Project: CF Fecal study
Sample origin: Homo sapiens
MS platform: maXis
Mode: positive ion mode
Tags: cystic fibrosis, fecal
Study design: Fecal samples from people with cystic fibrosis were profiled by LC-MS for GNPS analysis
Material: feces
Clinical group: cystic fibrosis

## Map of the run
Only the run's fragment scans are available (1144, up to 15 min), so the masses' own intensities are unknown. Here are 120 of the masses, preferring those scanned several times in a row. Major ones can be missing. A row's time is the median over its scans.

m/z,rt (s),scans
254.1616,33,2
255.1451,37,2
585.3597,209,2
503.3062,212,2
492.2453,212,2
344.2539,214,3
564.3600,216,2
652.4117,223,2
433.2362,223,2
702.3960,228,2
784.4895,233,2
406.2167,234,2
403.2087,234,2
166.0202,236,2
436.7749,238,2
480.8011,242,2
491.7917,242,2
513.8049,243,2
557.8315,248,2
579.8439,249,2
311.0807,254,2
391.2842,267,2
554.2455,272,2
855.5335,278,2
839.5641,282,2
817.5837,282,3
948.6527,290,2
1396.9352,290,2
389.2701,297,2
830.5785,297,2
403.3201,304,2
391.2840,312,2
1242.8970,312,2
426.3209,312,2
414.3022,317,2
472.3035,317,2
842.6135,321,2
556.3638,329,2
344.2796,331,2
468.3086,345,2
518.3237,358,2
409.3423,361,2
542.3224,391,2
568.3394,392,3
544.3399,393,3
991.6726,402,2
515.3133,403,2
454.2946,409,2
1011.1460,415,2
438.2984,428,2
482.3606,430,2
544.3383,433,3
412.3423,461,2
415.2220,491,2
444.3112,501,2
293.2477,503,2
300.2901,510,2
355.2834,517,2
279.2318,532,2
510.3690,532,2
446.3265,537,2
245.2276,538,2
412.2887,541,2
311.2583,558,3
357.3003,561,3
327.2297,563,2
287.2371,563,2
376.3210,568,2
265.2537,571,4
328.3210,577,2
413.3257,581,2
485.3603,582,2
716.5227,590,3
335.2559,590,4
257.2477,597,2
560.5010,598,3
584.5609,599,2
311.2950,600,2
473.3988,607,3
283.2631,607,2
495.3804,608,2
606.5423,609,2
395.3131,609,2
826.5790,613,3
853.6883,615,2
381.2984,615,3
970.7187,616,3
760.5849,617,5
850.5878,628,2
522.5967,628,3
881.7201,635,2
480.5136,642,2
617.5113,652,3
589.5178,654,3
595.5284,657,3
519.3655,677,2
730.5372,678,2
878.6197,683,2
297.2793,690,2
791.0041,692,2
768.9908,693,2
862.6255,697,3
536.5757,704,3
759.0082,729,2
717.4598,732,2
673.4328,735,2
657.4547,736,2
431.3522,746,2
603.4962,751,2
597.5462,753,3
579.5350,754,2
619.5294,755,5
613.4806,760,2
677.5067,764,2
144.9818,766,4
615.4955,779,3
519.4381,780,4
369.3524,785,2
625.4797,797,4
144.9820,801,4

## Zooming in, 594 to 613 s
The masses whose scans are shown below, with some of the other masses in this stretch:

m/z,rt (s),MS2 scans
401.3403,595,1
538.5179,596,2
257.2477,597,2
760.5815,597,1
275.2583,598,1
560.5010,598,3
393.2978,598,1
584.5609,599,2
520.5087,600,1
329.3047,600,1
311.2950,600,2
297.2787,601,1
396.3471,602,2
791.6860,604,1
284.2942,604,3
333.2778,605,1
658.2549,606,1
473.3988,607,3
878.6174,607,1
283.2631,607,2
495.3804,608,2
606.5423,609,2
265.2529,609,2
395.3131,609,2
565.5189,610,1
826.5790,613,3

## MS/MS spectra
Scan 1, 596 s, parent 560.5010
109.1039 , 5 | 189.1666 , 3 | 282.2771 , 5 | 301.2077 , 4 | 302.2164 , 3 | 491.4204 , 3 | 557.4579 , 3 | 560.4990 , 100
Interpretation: The ion is C34H67NNaO3+. This ion alone may not settle the call.

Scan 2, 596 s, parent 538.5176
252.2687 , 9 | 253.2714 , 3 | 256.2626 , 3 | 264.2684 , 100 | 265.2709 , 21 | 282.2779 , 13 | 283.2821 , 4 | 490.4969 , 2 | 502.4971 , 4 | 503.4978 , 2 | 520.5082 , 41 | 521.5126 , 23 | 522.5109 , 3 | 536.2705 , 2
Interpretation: Fragments are those of a ceramide. Mass fits Cer 18:1;O2/16:0, C34H67NO3, as [M+H]+. Double-bond positions are not determined.
Fragment ions: 520.5082 = C34H66NO2+ (loss of H2O); 282.2779 = C18H36NO+; 264.2684 = C18H34N+; 252.2687 = C17H34N+

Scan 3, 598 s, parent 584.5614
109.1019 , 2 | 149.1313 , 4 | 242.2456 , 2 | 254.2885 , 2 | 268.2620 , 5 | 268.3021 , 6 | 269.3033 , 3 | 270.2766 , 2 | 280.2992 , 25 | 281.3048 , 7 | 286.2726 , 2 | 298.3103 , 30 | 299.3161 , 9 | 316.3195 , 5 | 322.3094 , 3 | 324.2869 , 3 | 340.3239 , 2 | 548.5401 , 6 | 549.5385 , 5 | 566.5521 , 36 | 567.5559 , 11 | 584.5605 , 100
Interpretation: C36H74NO4+; most likely C36H73NO4 as [M+H]+. No structure assigned. Class: Sphingolipids.
Fragment ions: 584.5605 = C36H74NO4+ precursor; 566.5521 = C36H72NO3+ (loss of H2O); 548.5401 = C36H70NO2+ (loss of 2 H2O); 316.3195 = C19H42NO2+; 298.3103 = C19H40NO+; 286.2726 = C17H36NO2+; 280.2992 = C19H38N+; 268.2620 = C17H34NO+; 149.1313 = C11H17+

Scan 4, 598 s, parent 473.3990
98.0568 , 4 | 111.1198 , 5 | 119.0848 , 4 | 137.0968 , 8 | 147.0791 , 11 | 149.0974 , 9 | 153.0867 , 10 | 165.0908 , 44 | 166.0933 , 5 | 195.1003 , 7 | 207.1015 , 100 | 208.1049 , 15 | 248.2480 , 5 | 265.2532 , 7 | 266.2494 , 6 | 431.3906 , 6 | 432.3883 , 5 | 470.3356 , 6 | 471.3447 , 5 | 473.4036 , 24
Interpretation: Best ion formula, uncertain: C31H53O3+. This ion alone may not settle the call.
Fragment ions: 473.4036 = C31H53O3+ precursor; 265.2532 = C18H33O+; 207.1015 = C12H15O3+; 195.1003 = C11H15O3+; 165.0908 = C10H13O2+; 147.0791 = C10H11O+; 119.0848 = C9H11+

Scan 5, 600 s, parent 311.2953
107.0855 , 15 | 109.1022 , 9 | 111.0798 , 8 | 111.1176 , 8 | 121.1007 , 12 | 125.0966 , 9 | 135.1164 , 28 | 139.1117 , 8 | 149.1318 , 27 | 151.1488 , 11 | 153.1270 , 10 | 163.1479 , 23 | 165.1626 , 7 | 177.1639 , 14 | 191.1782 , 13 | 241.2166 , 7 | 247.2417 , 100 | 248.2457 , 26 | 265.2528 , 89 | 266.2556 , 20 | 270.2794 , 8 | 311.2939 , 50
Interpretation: C20H39O2+; most likely C20H38O2 as [M+H]+. No structure assigned. Class: Fatty Acyls.
Fragment ions: 311.2939 = C20H39O2+ precursor; 265.2528 = C18H33O+ (loss of C2H6O); 247.2417 = C18H31+; 241.2166 = C15H29O2+ (loss of C5H10); 165.1626 = C12H21+ (loss of C8H18O2); 163.1479 = C12H19+; 153.1270 = C10H17O+ (loss of C10H22O); 151.1488 = C11H19+ (loss of C9H20O2); 149.1318 = C11H17+; 139.1117 = C9H15O+ (loss of C11H24O); 135.1164 = C10H15+; 125.0966 = C8H13O+ (loss of C12H26O); 121.1007 = C9H13+; 111.0798 = C7H11O+; 107.0855 = C8H11+

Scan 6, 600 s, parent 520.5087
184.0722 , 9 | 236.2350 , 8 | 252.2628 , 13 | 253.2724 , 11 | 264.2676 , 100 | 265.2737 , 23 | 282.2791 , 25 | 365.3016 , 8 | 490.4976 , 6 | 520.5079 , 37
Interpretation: Appears at about the same time as scan 2, and the two masses fit one molecule, C34H67NO3, as [M+H]+ there and [M+H-H2O]+ here. That would make the ion C34H66NO2+.
Fragment ions: 520.5079 = C34H66NO2+ precursor; 490.4976 = C33H64NO+ (loss of CH2O); 282.2791 = C18H36NO+; 264.2676 = C18H34N+

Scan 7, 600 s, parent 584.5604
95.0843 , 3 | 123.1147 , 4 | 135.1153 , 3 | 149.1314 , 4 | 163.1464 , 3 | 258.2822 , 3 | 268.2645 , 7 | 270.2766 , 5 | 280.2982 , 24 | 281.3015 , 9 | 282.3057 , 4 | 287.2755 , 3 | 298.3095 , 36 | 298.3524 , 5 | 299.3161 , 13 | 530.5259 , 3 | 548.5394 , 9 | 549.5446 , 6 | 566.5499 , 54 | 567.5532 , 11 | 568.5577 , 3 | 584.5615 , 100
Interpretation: C36H74NO4+; most likely C36H73NO4 as [M+H]+. No structure assigned. Class: Sphingolipids. A better scan would help confirm this.
Fragment ions: 584.5615 = C36H74NO4+ precursor; 566.5499 = C36H72NO3+ (loss of H2O); 548.5394 = C36H70NO2+ (loss of 2 H2O); 530.5259 = C36H68NO+ (loss of 3 H2O); 298.3095 = C19H40NO+; 280.2982 = C19H38N+; 268.2645 = C17H34NO+; 149.1314 = C11H17+

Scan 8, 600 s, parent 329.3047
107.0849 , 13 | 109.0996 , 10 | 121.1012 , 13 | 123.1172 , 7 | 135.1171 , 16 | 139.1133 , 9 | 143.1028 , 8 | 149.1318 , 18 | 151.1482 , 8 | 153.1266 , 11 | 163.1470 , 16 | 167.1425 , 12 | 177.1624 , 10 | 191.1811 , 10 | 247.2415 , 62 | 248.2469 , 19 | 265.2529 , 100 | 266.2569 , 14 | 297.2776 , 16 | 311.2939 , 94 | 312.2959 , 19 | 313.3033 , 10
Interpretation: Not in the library, but it fragments like Methyl 12-hydroxyoctadecanoate (CCCCCCC(O)CCCCCCCCCCC(=O)OC) offset by +14.0157 = +CH2. Likely C20H40O3, observed as [M+H]+. The formula is firmer than the structure.
Fragment ions: 311.2939 = C20H39O2+ (loss of H2O); 297.2776 = C19H37O2+ (loss of CH4O); 265.2529 = C18H33O+; 247.2415 = C18H31+; 177.1624 = C13H21+; 167.1425 = C11H19O+; 163.1470 = C12H19+; 153.1266 = C10H17O+; 151.1482 = C11H19+; 149.1318 = C11H17+; 135.1171 = C10H15+; 123.1172 = C9H15+; 121.1012 = C9H13+; 107.0849 = C8H11+

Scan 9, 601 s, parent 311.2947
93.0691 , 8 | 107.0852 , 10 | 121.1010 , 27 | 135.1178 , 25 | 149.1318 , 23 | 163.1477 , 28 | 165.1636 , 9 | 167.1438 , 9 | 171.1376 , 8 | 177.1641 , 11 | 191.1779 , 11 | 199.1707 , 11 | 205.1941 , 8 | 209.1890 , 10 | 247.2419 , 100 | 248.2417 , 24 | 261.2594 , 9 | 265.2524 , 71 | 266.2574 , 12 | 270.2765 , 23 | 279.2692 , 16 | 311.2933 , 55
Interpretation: Elutes with scan 8, and the two masses fit one molecule, C20H40O3, as [M+H]+ there and [M+H-H2O]+ here. Going by this scan only: Probably FA 18:1 ethyl ester, C20H38O2, as [M+H]+.
Fragment ions: 311.2933 = C20H39O2+ precursor; 279.2692 = C19H35O+ (loss of CH4O); 265.2524 = C18H33O+ (loss of C2H6O); 247.2419 = C18H31+; 209.1890 = C14H25O+ (loss of C6H14O); 171.1376 = C10H19O2+ (loss of C10H20); 165.1636 = C12H21+ (loss of C8H18O2); 163.1477 = C12H19+; 149.1318 = C11H17+; 121.1010 = C9H13+; 107.0852 = C8H11+; 93.0691 = C7H9+

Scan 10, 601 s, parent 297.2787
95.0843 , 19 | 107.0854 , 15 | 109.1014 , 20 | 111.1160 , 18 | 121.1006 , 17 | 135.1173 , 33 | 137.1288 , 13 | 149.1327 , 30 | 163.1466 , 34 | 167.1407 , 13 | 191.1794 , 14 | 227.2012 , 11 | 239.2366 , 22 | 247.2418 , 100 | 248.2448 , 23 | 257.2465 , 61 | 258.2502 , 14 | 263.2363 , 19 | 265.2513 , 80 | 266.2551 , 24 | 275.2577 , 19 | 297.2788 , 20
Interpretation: The ion is C19H37O2+. Class: Fatty Acyls.
Fragment ions: 297.2788 = C19H37O2+ precursor; 265.2513 = C18H33O+ (loss of CH4O); 263.2363 = C18H31O+; 257.2465 = C16H33O2+ (loss of C3H4); 247.2418 = C18H31+; 239.2366 = C16H31O+ (loss of C3H6O); 227.2012 = C14H27O2+ (loss of C5H10); 149.1327 = C11H17+; 135.1173 = C10H15+; 121.1006 = C9H13+; 111.1160 = C8H15+ (loss of C11H22O2); 109.1014 = C8H13+ (loss of C11H24O2); 107.0854 = C8H11+; 95.0843 = C7H11+

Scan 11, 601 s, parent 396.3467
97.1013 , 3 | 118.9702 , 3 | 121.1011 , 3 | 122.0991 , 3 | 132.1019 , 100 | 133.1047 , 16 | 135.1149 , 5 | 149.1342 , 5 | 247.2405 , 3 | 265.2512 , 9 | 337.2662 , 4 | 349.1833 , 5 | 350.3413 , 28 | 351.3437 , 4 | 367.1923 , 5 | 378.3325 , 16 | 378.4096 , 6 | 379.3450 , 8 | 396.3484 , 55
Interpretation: Best ion formula, uncertain: C24H46NO3+. A better scan would help confirm this.
Fragment ions: 396.3484 = C24H46NO3+ precursor; 350.3413 = C23H44NO+ (loss of CH2O2); 265.2512 = C18H33O+ (loss of C6H13NO2); 132.1019 = C6H14NO2+

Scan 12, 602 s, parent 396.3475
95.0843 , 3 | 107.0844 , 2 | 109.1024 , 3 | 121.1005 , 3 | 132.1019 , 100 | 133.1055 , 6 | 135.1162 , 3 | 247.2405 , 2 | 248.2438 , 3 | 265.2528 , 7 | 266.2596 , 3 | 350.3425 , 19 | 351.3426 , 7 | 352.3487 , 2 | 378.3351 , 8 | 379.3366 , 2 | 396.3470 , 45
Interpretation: The ion is C24H46NO3+. Class: Carboxylic acids and derivatives.
Fragment ions: 396.3470 = C24H46NO3+ precursor; 378.3351 = C24H44NO2+ (loss of H2O); 350.3425 = C23H44NO+ (loss of CH2O2); 265.2528 = C18H33O+ (loss of C6H13NO2); 132.1019 = C6H14NO2+

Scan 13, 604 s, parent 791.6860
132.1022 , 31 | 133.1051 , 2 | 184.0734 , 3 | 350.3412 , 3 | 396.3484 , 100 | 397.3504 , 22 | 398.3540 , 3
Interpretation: The ion is C48H91N2O6+. Class: Carboxylic acids and derivatives.
Fragment ions: 132.1022 = C6H14NO2+

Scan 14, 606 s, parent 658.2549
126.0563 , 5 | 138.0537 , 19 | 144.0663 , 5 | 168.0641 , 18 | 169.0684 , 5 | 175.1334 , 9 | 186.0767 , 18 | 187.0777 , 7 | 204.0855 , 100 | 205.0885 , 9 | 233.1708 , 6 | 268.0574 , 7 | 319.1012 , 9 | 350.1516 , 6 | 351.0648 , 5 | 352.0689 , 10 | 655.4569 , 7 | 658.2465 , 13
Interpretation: The ion is C26H44NO18+. Class: Organooxygen compounds.
Fragment ions: 658.2465 = C26H44NO18+ precursor; 350.1516 = C25H20NO+; 319.1012 = C13H19O9+; 204.0855 = C8H14NO5+; 186.0767 = C8H12NO4+; 175.1334 = C9H19O3+; 138.0537 = C7H8NO2+

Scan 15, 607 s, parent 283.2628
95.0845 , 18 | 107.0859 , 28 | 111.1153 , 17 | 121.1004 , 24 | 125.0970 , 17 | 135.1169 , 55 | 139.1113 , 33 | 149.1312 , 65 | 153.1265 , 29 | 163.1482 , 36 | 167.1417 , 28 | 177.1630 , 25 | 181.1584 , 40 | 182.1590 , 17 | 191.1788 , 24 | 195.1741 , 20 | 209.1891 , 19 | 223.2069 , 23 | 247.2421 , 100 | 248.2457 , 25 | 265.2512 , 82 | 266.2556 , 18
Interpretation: The ion is C18H35O2+.
Fragment ions: 265.2512 = C18H33O+ (loss of H2O); 247.2421 = C18H31+ (loss of 2 H2O); 209.1891 = C14H25O+ (loss of C4H10O); 195.1741 = C13H23O+ (loss of C5H12O); 181.1584 = C12H21O+ (loss of C6H14O); 153.1265 = C10H17O+ (loss of C8H18O); 149.1312 = C11H17+; 139.1113 = C9H15O+ (loss of C9H20O); 135.1169 = C10H15+; 121.1004 = C9H13+; 107.0859 = C8H11+; 95.0845 = C7H11+ (loss of C11H24O2)

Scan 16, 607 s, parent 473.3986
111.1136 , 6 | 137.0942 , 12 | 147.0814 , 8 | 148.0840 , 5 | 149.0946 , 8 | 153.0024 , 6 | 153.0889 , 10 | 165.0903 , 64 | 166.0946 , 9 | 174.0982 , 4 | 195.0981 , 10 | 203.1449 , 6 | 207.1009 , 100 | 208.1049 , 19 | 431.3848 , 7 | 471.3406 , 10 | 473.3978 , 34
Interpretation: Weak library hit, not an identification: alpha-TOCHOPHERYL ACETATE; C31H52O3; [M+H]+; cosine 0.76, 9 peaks. Ranked ion formulas (unconfirmed): C31H53O3+ 0.44.

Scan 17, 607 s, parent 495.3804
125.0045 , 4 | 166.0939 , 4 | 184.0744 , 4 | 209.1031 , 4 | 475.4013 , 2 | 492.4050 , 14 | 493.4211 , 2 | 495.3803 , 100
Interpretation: The ion is C31H52NaO3+. This ion alone may not settle the call.

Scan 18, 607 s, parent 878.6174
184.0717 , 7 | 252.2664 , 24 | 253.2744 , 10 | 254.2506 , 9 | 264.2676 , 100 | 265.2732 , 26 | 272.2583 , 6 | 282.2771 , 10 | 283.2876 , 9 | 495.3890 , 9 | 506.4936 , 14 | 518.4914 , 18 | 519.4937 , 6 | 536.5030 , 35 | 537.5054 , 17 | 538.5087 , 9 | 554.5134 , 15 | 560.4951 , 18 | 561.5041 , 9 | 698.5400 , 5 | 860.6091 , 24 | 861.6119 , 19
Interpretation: Tentatively the lipid Hex2Cer 34:1;O3 (C46H87NO14, [M+H]+).
Fragment ions: 861.6119 = C46H87NO13+•; 860.6091 = C46H86NO13+ (loss of H2O); 698.5400 = C36H76NO11+ (loss of C10H12O3); 554.5134 = C34H68NO4+; 536.5030 = C34H66NO3+; 518.4914 = C34H64NO2+; 506.4936 = C33H64NO2+; 495.3890 = C26H55O8+; 282.2771 = C18H36NO+; 272.2583 = C16H34NO2+; 264.2676 = C18H34N+

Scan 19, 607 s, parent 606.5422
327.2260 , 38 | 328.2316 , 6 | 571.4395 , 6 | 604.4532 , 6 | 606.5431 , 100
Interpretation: Best ion formula, uncertain: C36H73NNaO4+. This ion alone may not settle the call.

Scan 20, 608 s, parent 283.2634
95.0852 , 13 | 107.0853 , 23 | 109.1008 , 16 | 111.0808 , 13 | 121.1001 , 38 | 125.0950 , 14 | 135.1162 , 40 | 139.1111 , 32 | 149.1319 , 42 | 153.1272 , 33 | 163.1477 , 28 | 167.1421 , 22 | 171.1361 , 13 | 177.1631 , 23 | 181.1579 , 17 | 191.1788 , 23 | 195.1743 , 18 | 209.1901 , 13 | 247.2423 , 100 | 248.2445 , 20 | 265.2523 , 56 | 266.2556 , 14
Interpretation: The ion is C18H35O2+.
Fragment ions: 265.2523 = C18H33O+ (loss of H2O); 247.2423 = C18H31+ (loss of 2 H2O); 209.1901 = C14H25O+ (loss of C4H10O); 195.1743 = C13H23O+ (loss of C5H12O); 181.1579 = C12H21O+ (loss of C6H14O); 167.1421 = C11H19O+ (loss of C7H16O); 153.1272 = C10H17O+ (loss of C8H18O); 149.1319 = C11H17+; 139.1111 = C9H15O+ (loss of C9H20O); 135.1162 = C10H15+; 125.0950 = C8H13O+ (loss of C10H22O); 121.1001 = C9H13+; 111.0808 = C7H11O+ (loss of C11H24O); 109.1008 = C8H13+ (loss of C10H22O2); 107.0853 = C8H11+; 95.0852 = C7H11+ (loss of C11H24O2)

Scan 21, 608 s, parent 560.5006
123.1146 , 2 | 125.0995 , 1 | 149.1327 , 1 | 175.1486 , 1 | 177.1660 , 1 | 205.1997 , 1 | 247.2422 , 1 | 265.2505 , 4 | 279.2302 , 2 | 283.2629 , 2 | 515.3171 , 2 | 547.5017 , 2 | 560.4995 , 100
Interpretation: This mass peaks at the same time as that of scan 2, and the two masses fit one molecule, C34H67NO3, as [M+H]+ there and [M+Na]+ here. Tentatively the lipid Cer 34:1;O2 (C34H67NO3, [M+Na]+). This ion alone may not settle the call.
Fragment ions: 560.4995 = C34H67NNaO3+ precursor; 283.2629 = C18H35O2+; 247.2422 = C18H31+; 175.1486 = C13H19+; 149.1327 = C11H17+

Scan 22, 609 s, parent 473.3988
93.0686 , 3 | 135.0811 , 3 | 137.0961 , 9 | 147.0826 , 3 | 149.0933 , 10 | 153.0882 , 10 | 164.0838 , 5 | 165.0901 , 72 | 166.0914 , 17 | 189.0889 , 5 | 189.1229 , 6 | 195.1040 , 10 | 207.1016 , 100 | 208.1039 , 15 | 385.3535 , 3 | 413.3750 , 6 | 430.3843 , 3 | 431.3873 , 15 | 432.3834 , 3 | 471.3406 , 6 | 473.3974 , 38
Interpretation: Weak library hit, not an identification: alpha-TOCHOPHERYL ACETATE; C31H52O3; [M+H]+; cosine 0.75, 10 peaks. Ranked ion formulas (unconfirmed): C31H53O3+ 0.83. Top candidate: [M+H]+ of C31H52O3. Assuming C31H53O3+: fragment formulas: 431.3873 C29H51O2+, 413.3750 C29H49O+, 207.1016 C12H15O3+, 165.0901 C10H13O2+, 137.0961 C9H13O+. Losses from the precursor: C2H2O to 431.3873.

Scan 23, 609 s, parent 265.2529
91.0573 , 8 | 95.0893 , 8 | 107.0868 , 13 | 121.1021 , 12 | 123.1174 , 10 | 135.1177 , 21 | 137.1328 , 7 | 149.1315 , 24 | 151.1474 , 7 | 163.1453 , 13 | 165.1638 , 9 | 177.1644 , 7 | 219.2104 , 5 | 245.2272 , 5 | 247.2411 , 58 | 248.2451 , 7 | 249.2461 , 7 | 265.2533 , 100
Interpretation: The ion is C18H33O+. Class: Fatty Acyls.
Fragment ions: 265.2533 = C18H33O+ precursor; 247.2411 = C18H31+ (loss of H2O); 219.2104 = C16H27+ (loss of C2H6O); 177.1644 = C13H21+ (loss of C5H12O); 165.1638 = C12H21+ (loss of C6H12O); 151.1474 = C11H19+ (loss of C7H14O); 149.1315 = C11H17+ (loss of C7H16O); 137.1328 = C10H17+ (loss of C8H16O); 123.1174 = C9H15+ (loss of C9H18O)

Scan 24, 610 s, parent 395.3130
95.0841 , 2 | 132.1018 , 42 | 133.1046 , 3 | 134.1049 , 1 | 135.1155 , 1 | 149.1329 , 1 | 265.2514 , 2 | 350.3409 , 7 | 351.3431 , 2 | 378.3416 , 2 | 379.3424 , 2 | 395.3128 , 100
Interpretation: The ion is C22H44NaO4+. This ion alone may not settle the call.

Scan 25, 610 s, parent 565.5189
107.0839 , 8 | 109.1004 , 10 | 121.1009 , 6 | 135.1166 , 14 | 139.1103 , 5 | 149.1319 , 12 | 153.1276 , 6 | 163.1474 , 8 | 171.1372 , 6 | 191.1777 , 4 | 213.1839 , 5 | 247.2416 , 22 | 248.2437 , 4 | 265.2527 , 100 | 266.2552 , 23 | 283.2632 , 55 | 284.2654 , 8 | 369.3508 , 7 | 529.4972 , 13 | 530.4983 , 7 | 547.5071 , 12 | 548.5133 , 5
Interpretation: The ion is C36H69O4+.
Fragment ions: 547.5071 = C36H67O3+ (loss of H2O); 529.4972 = C36H65O2+ (loss of 2 H2O); 283.2632 = C18H35O2+; 265.2527 = C18H33O+; 247.2416 = C18H31+; 213.1839 = C13H25O2+; 171.1372 = C10H19O2+; 163.1474 = C12H19+; 153.1276 = C10H17O+; 149.1319 = C11H17+; 135.1166 = C10H15+; 121.1009 = C9H13+; 109.1004 = C8H13+

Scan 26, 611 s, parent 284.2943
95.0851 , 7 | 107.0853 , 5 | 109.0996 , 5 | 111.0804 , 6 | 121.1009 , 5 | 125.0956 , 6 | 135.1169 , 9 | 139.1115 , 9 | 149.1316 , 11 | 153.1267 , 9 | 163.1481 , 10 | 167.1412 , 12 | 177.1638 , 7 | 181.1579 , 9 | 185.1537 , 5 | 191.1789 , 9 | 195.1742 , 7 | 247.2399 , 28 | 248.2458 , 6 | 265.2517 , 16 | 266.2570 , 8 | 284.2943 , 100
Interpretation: C18H38NO+; most likely C18H37NO as [M+H]+. No structure assigned.

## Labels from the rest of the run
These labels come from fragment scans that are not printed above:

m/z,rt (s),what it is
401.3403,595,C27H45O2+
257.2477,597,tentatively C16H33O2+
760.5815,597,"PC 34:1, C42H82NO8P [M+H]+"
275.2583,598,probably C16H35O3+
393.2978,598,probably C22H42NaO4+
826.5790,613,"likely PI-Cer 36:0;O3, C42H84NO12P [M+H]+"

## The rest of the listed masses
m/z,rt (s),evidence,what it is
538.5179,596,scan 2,"Cer 18:1;O2/16:0, C34H67NO3 [M+H]+"
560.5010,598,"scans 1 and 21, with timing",probably [M+Na]+ of the molecule that gives 538.5179 (Cer 18:1;O2/16:0)
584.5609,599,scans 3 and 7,probably C36H73NO4 [M+H]+
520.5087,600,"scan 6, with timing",probably [M+H-H2O]+ of the molecule that gives 538.5179 (Cer 18:1;O2/16:0)
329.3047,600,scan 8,probably C20H40O3 [M+H]+
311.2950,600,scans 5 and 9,"likely FA 18:1 ethyl ester, C20H38O2 [M+H]+"
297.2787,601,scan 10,C19H37O2+
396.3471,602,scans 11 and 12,tentatively C24H46NO3+
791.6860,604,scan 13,C48H91N2O6+
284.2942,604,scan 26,probably C18H37NO [M+H]+
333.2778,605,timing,probably [M+Na]+ of the molecule that gives 311.2950 (likely FA 18:1 ethyl ester)
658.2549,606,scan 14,C26H44NO18+
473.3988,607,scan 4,tentatively C31H53O3+
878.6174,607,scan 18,"tentatively Hex2Cer 34:1;O3, C46H87NO14 [M+H]+"
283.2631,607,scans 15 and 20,C18H35O2+
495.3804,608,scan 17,probably C31H52NaO3+
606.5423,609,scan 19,tentatively C36H73NNaO4+
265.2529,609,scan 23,C18H33O+
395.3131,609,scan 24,probably C22H44NaO4+
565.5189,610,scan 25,C36H69O4+

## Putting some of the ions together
- At 596 s, 3 masses probably come from one molecule, Cer 18:1;O2/16:0 (C34H67NO3): 538.5179 [M+H]+, 560.5010 [M+Na]+ and 520.5087 [M+H-H2O]+.
- At 600 s, 2 masses probably come from one molecule, likely FA 18:1 ethyl ester (C20H38O2): 311.2950 [M+H]+ and 333.2778 [M+Na]+.